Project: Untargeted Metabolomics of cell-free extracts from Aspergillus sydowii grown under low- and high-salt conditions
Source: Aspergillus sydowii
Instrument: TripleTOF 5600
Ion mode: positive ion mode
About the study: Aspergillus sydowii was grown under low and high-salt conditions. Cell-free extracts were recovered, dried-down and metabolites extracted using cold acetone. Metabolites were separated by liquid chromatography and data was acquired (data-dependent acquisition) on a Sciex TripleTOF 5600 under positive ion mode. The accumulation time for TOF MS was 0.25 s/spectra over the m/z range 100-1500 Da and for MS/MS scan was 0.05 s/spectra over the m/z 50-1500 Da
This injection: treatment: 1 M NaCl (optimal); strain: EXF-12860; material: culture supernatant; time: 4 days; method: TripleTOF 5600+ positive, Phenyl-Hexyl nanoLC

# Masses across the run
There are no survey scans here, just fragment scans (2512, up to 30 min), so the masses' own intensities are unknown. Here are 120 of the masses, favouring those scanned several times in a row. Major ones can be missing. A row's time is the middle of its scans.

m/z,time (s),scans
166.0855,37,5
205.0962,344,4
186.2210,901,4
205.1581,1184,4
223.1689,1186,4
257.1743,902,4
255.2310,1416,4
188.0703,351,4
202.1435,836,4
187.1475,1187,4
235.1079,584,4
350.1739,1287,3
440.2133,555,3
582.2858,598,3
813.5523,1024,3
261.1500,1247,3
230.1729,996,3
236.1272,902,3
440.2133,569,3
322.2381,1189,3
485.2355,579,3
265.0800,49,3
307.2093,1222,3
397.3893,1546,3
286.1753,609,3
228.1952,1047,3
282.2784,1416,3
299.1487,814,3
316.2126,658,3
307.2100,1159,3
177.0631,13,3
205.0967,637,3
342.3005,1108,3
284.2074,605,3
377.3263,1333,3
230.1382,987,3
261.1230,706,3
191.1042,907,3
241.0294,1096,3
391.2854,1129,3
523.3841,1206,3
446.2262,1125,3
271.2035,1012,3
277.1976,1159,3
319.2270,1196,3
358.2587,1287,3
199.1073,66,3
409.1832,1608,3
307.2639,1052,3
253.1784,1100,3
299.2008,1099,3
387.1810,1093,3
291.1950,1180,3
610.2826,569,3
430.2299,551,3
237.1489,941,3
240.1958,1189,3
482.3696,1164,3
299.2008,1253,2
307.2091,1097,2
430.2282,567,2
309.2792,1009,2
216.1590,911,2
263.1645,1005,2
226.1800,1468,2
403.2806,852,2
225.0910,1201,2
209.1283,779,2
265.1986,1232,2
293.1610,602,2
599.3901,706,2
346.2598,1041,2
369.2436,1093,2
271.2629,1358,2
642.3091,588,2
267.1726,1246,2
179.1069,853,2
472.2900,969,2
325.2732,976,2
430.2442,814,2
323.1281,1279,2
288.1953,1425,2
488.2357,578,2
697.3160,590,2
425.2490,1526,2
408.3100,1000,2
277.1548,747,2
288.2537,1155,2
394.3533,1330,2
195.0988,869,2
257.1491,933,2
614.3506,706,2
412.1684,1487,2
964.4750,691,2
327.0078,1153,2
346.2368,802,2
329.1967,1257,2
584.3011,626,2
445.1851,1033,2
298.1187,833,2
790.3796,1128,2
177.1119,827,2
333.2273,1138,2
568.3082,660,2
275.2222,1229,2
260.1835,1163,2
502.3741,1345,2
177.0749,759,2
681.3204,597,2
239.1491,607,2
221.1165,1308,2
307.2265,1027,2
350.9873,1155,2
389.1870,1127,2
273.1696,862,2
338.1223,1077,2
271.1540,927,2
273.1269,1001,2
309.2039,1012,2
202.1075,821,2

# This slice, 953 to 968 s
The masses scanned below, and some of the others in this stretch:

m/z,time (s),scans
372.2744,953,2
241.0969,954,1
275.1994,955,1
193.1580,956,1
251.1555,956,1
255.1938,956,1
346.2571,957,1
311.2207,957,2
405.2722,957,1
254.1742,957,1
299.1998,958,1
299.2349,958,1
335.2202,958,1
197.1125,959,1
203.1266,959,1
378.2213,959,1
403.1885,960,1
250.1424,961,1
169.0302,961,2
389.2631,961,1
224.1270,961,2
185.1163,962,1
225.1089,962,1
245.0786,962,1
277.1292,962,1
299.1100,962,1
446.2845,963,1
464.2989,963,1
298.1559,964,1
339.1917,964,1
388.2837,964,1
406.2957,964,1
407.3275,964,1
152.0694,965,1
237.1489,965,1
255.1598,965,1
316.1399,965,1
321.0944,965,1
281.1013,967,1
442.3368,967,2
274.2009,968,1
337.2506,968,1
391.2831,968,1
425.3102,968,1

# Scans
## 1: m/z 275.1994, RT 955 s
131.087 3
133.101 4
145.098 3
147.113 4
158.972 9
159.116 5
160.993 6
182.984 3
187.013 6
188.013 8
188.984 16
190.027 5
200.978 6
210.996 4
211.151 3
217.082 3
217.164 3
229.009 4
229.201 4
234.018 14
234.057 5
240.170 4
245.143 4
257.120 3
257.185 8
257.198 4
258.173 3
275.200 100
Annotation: Ion formula C18H27O2+; adduct and structure open. This scan alone may not settle the call.

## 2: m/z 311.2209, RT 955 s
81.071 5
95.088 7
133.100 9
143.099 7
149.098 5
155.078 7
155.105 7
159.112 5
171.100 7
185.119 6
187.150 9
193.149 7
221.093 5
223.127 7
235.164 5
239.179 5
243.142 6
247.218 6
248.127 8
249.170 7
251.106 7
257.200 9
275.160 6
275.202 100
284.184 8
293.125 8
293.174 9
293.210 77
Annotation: Mass differences fit H2O to 293.210, 2 H2O to 275.202. Fragments with one fitting formula: 81.071 C6H9+. Ranked ion formulas (unconfirmed): C18H31O4+ 0.88. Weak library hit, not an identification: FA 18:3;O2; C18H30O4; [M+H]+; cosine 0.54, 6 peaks.

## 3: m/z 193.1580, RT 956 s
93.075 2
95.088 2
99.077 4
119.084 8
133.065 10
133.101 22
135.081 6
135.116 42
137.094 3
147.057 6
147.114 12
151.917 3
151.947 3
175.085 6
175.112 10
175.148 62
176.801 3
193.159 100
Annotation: Mass differences fit H2O to 175.148. Likely formula C13H20O ([M+H]+, ion C13H21O+). This scan alone may not settle the call.
Structure candidates for C13H20O [M+H]+, most likely first: 1-(3-methyl-6-prop-1-en-2-ylcyclohex-2-en-1-yl)propan-2-one, C=C(C)C1CCC(C)=CC1CC(C)=O, p=8%; CC(=O)CCC1=C(C)C=CCC1(C)C, p=7%; none of these, p=85%

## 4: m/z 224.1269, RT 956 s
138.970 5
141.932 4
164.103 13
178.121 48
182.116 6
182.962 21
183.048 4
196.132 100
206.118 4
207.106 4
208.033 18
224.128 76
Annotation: Mass differences fit CO to 196.132, CH2O2 to 178.121. Best ion formula, uncertain: C12H18NO3+. This scan alone may not settle the call.

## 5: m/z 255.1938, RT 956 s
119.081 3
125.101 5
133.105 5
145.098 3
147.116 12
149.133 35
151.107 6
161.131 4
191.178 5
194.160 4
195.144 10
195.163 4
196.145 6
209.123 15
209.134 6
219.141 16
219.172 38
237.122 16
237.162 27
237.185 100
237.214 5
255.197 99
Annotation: Mass differences fit H2O to 237.185, 2 H2O to 219.172. Best ion formula, uncertain: C15H27O3+.
Structure candidates for C15H26O3 [M+H]+, most likely first: Gloeosteretriol, CC1C(O)CC2(O)CC3(O)CC(C)(C)CC3C12C, p=9%; 3,4-Dihydroxydihydroagarofuran, CC1(C)OC23CC1CCC2(C)CCC(O)C3(C)O, p=9%; none of these, p=82%

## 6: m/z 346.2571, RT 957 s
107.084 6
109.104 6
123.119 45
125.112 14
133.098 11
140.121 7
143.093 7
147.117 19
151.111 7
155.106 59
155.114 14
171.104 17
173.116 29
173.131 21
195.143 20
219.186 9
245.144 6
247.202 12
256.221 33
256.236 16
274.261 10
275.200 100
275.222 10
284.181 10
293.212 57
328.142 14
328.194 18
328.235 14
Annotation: Best ion formula, uncertain: C18H36NO5+.

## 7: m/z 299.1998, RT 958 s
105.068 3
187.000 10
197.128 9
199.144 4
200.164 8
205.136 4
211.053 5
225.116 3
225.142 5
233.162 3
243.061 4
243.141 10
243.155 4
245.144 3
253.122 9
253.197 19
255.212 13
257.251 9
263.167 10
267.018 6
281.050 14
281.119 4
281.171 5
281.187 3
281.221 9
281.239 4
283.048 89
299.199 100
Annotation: Mass differences fit CO2 to 255.212. Best ion formula, uncertain: C20H27O2+.

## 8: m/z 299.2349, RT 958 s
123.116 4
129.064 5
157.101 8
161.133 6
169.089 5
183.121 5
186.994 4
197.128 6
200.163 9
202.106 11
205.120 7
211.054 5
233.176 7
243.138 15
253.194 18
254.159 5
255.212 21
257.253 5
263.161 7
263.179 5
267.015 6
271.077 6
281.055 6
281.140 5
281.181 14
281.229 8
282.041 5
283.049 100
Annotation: Mass differences fit C2H6O to 253.194. Fragments with one fitting formula: 161.133 C12H17+.

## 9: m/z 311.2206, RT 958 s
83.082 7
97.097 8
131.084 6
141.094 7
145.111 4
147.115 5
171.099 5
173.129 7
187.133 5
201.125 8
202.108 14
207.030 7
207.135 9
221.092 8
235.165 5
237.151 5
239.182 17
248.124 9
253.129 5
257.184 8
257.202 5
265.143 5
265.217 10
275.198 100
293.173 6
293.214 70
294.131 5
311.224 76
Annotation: Mass differences fit 2 H2O to 275.198. Likely formula C18H30O4 ([M+H]+, ion C18H31O4+).

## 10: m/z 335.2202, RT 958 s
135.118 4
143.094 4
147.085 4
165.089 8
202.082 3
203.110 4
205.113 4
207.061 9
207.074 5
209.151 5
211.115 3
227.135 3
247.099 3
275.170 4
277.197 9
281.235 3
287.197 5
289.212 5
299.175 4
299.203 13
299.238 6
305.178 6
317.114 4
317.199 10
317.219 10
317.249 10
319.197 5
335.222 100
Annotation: Ion formula C20H31O4+; adduct and structure open. This scan alone may not settle the call.

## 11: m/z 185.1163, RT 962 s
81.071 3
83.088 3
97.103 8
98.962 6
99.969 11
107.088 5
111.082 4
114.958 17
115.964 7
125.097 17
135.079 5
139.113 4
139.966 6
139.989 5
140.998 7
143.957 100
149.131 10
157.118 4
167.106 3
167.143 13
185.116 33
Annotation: Best ion formula, uncertain: C10H17O3+. Another ion of the same compound would help confirm this. Some main peaks are unassigned, so the spectrum may be mixed.

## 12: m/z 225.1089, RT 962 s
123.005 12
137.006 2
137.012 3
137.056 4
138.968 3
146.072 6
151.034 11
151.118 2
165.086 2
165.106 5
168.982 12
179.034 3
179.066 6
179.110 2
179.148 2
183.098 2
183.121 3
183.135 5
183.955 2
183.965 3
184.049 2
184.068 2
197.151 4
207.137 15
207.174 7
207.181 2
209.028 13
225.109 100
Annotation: Mass differences fit C2H2O to 183.098, C2H6O to 179.066. Ion formula C10H18NaO4+; adduct and structure open. Another ion of the same compound would help confirm this.

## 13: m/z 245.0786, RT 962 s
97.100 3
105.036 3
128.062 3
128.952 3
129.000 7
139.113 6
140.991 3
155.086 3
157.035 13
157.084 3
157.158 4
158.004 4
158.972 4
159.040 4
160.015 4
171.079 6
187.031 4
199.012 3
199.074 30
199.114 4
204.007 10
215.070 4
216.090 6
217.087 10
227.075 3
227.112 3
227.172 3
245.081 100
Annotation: Mass differences fit CH2O to 215.070, CH2O2 to 199.074, C2H2O3 to 171.079. Best ion formula, uncertain: C14H13O4+. This scan alone may not settle the call.

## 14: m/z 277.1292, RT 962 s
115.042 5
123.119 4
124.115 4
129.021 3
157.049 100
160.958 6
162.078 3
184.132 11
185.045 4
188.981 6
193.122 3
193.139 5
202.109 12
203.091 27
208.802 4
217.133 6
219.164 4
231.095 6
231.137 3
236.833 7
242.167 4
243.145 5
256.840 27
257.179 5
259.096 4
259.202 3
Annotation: Ranked ion formulas (unconfirmed): C13H17N4O3+ 0.23.

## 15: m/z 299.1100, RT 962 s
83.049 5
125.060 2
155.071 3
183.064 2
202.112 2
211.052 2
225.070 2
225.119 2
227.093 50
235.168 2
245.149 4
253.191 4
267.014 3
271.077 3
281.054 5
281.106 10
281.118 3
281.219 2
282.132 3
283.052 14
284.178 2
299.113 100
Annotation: [M+Na]+ of C12H20O7; best candidate, uncertain: Triethyl citrate, CCOC(=O)CC(O)(CC(=O)OCC)C(=O)OCC. Another ion of the same compound would help confirm this.

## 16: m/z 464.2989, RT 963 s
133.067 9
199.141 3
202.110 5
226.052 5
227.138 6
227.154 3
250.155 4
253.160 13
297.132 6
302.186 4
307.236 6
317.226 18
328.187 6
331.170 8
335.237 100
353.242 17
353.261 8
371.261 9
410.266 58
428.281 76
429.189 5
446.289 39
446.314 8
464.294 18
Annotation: Mass differences fit H2O to 446.289, 2 H2O to 428.281, 3 H2O to 410.266. [M+H]+ of C26H41NO6; best candidate, uncertain: 7-oxo-glycodeoxycholate, CC(CCC(=O)NCC(=O)O)C1CCC2C3C(=O)CC4CC(O)CCC4(C)C3CC(O)C12C. Class: Steroids and steroid derivatives.
Structure candidates for C26H41NO6 [M+H]+, most likely first: 7-oxo-glycodeoxycholate, CC(CCC(=O)NCC(=O)O)C1CCC2C3C(=O)CC4CC(O)CCC4(C)C3CC(O)C12C, p=55%; none of these, p=45%

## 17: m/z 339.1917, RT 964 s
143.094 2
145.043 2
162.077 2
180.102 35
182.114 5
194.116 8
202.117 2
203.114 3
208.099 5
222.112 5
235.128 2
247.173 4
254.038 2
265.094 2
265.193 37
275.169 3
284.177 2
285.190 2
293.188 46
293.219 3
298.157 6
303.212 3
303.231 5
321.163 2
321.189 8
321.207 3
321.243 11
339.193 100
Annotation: Mass differences fit CH2O2 to 293.188, C2H2O3 to 265.193. Best ion formula, uncertain: C20H28NaO3+. Another ion of the same compound would help confirm this.

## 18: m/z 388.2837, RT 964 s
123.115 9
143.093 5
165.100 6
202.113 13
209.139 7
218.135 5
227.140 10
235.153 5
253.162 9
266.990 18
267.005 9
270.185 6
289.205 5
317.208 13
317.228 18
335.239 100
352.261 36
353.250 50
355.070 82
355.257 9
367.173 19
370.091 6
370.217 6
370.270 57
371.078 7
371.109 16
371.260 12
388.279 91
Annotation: Mass differences fit NH3 to 371.260, H2O + NH3 to 353.250, 2 H2O to 352.261. Likely formula C24H37NO3 ([M+H]+, ion C24H38NO3+).

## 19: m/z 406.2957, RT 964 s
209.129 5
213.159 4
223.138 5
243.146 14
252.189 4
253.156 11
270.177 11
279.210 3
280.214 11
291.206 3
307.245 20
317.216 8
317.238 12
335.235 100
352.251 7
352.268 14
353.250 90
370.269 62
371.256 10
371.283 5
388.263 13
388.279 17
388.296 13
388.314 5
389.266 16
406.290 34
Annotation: Likely formula C24H39NO4 ([M+H]+, ion C24H40NO4+). Class: Steroids and steroid derivatives.
Structure candidates for C24H39NO4 [M+H]+, most likely first: CC(CCC(N)=O)C1CCC2C3C(=O)CC4CC(O)CCC4(C)C3CC(O)C12C (in silico), p=15%; none of these, p=85%

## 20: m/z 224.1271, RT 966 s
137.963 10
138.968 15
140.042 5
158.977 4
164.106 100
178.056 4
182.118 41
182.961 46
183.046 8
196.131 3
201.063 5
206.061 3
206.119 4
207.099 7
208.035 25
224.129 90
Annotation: Mass differences fit C2H2O to 182.118, C2H4O2 to 164.106. Best ion formula, uncertain: C12H18NO3+.

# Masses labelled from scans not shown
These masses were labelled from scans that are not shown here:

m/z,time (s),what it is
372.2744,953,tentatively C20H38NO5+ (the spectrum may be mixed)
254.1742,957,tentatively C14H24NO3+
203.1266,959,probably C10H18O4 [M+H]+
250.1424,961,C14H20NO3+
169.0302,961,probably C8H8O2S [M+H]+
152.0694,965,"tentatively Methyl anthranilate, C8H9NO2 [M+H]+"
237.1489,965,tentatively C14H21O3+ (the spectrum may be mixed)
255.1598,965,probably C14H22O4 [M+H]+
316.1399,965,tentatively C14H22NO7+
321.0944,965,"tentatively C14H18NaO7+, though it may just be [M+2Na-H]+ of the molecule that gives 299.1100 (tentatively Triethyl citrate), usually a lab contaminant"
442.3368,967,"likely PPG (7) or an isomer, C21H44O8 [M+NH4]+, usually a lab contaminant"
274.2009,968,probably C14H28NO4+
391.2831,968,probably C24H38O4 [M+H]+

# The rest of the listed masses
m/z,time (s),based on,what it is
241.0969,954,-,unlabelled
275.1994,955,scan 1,probably C18H27O2+
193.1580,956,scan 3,probably C13H20O [M+H]+
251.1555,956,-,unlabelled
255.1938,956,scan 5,tentatively C15H27O3+
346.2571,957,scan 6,tentatively C18H36NO5+
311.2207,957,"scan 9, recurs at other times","probably C18H30O4 [M+H]+ (perhaps background, or a peak's tail)"
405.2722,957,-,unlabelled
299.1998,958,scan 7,tentatively C20H27O2+
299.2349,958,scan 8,unlabelled
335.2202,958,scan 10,probably C20H31O4+
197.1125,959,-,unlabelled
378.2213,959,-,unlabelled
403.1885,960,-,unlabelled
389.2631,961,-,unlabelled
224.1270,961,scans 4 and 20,tentatively C12H18NO3+
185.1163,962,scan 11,tentatively C10H17O3+ (the spectrum may be mixed)
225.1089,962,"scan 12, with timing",probably [M+Na]+ of the molecule that gives 203.1266 (C10H18O4)
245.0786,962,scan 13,tentatively C14H13O4+
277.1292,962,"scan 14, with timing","probably [M+H]+ of the molecule that gives 299.1100 (tentatively Triethyl citrate), usually a lab contaminant"
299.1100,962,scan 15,"tentatively Triethyl citrate, C12H20O7 [M+Na]+, usually a lab contaminant"
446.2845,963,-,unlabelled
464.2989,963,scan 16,"tentatively 7-oxo-glycodeoxycholate, C26H41NO6 [M+H]+"
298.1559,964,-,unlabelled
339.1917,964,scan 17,tentatively C20H28NaO3+
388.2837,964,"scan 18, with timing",probably [M+H-H2O]+ of the molecule that gives 406.2957 (C24H39NO4)
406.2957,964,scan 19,probably C24H39NO4 [M+H]+
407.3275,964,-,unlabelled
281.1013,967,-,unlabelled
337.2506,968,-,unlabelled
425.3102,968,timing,"probably [M+H]+ of the molecule that gives 442.3368 (likely PPG (7) or an isomer), usually a lab contaminant"

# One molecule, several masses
- At 959 s, 2 masses probably come from one molecule, C10H18O4: 203.1266 [M+H]+ and 225.1089 [M+Na]+.
- At 962 s, 2 masses probably come from one molecule, tentatively Triethyl citrate (C12H20O7), usually a lab contaminant: 299.1100 [M+Na]+ and 277.1292 [M+H]+.
- At 964 s, 2 masses probably come from one molecule, C24H39NO4: 406.2957 [M+H]+ and 388.2837 [M+H-H2O]+.
- At 967 s, 2 masses probably come from one molecule, likely PPG (7) or an isomer (C21H44O8), usually a lab contaminant: 442.3368 [M+NH4]+ and 425.3102 [M+H]+.